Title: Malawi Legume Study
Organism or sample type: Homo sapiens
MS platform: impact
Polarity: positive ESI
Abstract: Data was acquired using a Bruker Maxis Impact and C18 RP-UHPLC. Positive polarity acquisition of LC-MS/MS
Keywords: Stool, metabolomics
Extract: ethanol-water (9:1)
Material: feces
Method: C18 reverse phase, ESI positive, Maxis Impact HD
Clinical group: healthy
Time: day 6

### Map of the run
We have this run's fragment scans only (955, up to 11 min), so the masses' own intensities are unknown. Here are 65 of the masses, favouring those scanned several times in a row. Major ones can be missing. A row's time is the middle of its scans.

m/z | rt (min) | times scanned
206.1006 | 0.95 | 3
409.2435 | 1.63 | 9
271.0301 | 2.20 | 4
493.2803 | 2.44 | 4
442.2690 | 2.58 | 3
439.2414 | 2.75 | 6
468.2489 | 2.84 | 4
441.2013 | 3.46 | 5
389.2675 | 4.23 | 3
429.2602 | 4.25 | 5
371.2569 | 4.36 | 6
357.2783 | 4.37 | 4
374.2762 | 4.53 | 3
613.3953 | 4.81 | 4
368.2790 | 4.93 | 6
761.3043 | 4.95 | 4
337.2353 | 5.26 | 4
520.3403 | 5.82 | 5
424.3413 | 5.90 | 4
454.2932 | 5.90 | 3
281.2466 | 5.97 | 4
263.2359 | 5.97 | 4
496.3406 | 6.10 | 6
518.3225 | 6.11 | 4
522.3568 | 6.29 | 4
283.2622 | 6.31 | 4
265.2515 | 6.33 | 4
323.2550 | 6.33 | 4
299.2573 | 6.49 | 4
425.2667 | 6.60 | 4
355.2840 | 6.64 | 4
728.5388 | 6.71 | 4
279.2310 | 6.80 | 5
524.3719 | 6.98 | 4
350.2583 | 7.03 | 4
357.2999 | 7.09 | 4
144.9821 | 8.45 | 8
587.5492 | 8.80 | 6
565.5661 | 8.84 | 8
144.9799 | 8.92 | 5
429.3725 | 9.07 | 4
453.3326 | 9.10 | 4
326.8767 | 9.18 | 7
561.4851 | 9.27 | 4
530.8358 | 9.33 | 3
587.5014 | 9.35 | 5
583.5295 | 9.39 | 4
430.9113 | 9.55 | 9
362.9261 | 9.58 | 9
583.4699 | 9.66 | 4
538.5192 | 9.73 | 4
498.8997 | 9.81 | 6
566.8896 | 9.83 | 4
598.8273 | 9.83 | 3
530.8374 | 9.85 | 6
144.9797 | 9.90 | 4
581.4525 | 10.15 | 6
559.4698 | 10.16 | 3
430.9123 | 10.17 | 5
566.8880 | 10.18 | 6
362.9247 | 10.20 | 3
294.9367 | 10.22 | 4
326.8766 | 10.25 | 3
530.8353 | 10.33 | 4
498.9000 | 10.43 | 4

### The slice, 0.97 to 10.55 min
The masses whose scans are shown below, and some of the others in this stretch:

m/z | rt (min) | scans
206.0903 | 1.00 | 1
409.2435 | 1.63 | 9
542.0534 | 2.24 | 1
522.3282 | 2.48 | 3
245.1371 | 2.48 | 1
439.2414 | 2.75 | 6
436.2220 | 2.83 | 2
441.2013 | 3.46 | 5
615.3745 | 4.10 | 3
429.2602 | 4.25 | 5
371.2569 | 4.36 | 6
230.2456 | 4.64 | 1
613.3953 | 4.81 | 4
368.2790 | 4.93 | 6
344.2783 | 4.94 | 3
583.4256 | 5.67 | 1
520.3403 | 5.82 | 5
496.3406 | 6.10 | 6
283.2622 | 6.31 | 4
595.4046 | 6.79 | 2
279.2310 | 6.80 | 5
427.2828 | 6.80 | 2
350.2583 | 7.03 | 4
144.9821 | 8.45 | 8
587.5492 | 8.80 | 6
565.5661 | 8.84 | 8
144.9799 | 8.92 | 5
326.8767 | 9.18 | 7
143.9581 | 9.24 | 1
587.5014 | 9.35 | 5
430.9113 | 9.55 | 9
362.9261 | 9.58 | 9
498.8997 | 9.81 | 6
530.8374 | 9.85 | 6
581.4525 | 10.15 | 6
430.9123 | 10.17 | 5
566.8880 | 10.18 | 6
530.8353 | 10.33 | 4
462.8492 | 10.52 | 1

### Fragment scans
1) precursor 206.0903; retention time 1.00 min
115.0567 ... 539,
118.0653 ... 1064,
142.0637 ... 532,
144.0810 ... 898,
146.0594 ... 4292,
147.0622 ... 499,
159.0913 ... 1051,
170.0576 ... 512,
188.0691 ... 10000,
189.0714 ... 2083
Ion formula probably C10H12N3O2+. This scan alone may not settle the call. Much of the strong signal is not assigned to this ion.

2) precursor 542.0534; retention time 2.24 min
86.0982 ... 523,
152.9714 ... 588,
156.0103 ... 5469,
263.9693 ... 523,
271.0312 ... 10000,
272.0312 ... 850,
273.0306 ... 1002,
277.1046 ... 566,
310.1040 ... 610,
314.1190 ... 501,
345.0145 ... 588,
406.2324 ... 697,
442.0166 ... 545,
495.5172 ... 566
[M+Na]+ of C16H21N7O7S3: Cefminox, COC1(NC(=O)CSCC(N)C(=O)O)C(=O)N2C(C(=O)O)=C(CSc3nnnn3C)CSC21.
Structure candidates for C16H21N7O7S3 [M+Na]+, most likely first:
- Cefminox, COC1(NC(=O)CSCC(N)C(=O)O)C(=O)N2C(C(=O)O)=C(CSc3nnnn3C)CSC21: 1.00
- none of these: 0.00

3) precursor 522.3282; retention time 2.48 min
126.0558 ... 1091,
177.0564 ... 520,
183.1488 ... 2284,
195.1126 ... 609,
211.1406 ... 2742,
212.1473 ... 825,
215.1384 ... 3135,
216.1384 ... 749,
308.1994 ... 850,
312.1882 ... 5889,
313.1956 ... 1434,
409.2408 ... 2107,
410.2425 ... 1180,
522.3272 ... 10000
Likely formula C26H43N5O6 ([M+H]+, ion C26H44N5O6+). Likely class: Polypeptides.
Fragment ions:
- 126.0558 C6H8NO2+
- 183.1488 C10H19N2O+
- 195.1126 C10H15N2O2+
- 211.1406 C6H19N4O4+
- 215.1384 C10H19N2O3+
- 216.1384 C14H18NO+
- 308.1994 C16H26N3O3+
- 312.1882 C10H26N5O6+
- 522.3272 C26H44N5O6+ precursor
Structure candidates for C26H43N5O6 [M+H]+, most likely first:
- CCC(C)C(N)C(=O)N1CCCC1C(=O)N1CCCC1C(=O)N1CCCC1C(=O)NC(C(=O)O)C(C)C (in silico): 0.08
- CC(C)CC(N)C(=O)N1CCCC1C(=O)N1CCCC1C(=O)N1CCCC1C(=O)NC(C(=O)O)C(C)C (in silico): 0.08
- none of these: 0.84

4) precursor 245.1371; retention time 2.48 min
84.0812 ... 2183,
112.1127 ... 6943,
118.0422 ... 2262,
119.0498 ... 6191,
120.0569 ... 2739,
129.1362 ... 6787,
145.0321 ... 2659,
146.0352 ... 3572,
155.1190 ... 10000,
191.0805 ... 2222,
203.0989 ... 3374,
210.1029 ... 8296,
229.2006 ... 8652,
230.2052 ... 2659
Small ions: 155.1190 C8H15N2O+, 112.1127 C7H14N+, 84.0812 C5H10N+.

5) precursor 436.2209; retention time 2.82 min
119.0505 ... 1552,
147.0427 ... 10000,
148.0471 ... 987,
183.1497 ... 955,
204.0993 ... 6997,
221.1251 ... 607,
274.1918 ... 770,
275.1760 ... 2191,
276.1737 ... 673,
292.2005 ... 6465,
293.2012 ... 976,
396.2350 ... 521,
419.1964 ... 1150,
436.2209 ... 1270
Composition C25H30N3O4+; not identified further.
Fragment ions:
- 119.0505 C8H7O+
- 183.1497 C10H19N2O+
- 204.0993 C7H14N3O4+
- 274.1918 C16H24N3O+ loss of C9H6O3
- 275.1760 C16H23N2O2+ loss of C9H7NO2
- 276.1737 C20H22N+ loss of C5H8N2O4
- 419.1964 C25H27N2O4+ loss of NH3
- 436.2209 C25H30N3O4+ precursor

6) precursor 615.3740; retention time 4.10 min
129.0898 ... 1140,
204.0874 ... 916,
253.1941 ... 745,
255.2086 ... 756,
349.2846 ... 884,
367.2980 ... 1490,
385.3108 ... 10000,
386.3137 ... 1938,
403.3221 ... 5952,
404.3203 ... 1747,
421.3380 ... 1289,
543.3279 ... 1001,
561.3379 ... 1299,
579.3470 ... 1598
Likely formula C32H54O11 ([M+H]+, ion C32H55O11+). Likely class: Steroids and steroid derivatives.
Fragment ions:
- 129.0898 C7H13O2+
- 253.1941 C19H25+
- 255.2086 C19H27+
- 385.3108 C26H41O2+
- 403.3221 C26H43O3+
- 543.3279 C32H47O7+
- 561.3379 C32H49O8+ loss of 3 H2O

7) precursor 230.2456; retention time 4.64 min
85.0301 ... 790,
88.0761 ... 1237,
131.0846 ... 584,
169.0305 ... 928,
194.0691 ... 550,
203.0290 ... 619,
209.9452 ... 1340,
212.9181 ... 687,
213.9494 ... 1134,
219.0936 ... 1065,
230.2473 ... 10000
Ion formula probably C14H32NO+. This scan alone may not settle the call.

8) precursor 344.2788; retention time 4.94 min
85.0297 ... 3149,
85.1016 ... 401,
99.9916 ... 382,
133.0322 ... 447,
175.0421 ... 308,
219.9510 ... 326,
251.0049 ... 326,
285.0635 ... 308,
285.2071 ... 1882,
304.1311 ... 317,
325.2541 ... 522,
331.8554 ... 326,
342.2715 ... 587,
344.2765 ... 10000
Composition C19H38NO4+; not identified further. Likely class: Fatty Acyls.
Fragment ions:
- 85.0297 C4H5O2+
- 85.1016 C6H13+
- 285.2071 C16H29O4+ loss of C3H9N
- 344.2765 C19H38NO4+ precursor

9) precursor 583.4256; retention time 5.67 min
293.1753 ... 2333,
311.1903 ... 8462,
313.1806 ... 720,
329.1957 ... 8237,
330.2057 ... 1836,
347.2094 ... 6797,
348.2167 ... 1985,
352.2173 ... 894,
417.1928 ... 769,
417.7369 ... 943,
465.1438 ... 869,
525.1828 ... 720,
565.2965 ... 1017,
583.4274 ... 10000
Not annotated.

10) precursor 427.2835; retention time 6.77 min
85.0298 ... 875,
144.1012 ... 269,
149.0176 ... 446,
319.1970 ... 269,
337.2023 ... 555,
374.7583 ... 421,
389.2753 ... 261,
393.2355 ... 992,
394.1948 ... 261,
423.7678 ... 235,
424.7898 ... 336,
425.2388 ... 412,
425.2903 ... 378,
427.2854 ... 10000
Ion formula probably C25H40NaO4+. This scan alone may not settle the call.

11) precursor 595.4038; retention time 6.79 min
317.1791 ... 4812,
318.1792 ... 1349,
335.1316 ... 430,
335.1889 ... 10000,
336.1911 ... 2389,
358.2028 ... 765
Ion formula probably C32H61NaO6P+. This ion alone may not settle the call. Much of the strong signal is not assigned to this ion.

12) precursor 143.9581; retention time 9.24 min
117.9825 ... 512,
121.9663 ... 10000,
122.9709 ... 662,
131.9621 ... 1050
Reads as inorganic or metal-containing ion. This scan alone may not settle the call.

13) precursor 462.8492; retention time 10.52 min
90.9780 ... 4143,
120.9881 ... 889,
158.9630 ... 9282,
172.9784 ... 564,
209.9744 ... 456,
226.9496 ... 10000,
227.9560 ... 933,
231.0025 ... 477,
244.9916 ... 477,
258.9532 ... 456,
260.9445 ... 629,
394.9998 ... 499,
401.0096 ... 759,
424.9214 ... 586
Reads as inorganic or metal-containing ion.

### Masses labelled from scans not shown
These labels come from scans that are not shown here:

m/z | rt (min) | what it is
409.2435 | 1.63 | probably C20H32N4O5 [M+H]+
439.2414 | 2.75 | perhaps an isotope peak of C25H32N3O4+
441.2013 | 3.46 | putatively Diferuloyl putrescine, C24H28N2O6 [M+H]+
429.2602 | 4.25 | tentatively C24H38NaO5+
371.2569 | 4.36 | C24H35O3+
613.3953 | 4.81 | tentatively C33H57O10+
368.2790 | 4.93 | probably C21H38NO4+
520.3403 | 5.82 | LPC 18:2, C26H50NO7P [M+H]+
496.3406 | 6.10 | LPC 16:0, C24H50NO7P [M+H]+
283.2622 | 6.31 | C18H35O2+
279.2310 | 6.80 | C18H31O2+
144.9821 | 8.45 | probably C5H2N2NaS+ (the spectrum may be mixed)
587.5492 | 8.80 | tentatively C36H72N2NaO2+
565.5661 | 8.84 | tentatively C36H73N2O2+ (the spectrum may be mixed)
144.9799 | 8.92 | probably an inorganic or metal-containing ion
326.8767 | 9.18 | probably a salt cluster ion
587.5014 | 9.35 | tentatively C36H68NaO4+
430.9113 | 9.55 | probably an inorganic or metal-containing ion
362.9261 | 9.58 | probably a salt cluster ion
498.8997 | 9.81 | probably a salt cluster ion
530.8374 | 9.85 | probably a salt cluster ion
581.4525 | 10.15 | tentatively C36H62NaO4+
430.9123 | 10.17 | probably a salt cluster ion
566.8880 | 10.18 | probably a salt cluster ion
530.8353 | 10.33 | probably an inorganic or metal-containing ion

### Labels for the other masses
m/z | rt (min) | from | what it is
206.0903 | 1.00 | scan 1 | tentatively C10H12N3O2+ (the spectrum may be mixed)
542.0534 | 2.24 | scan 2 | Cefminox, C16H21N7O7S3 [M+Na]+
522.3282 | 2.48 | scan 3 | probably C26H43N5O6 [M+H]+
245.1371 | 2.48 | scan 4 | no label
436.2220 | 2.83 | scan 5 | C25H30N3O4+
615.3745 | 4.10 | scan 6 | probably C32H54O11 [M+H]+
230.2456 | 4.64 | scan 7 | tentatively C14H32NO+
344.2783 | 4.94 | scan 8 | C19H38NO4+
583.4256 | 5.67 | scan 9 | no label
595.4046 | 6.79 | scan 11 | tentatively C32H61NaO6P+ (the spectrum may be mixed)
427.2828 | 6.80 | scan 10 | tentatively C25H40NaO4+
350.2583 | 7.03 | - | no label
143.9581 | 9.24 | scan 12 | probably an inorganic or metal-containing ion
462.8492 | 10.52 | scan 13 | probably an inorganic or metal-containing ion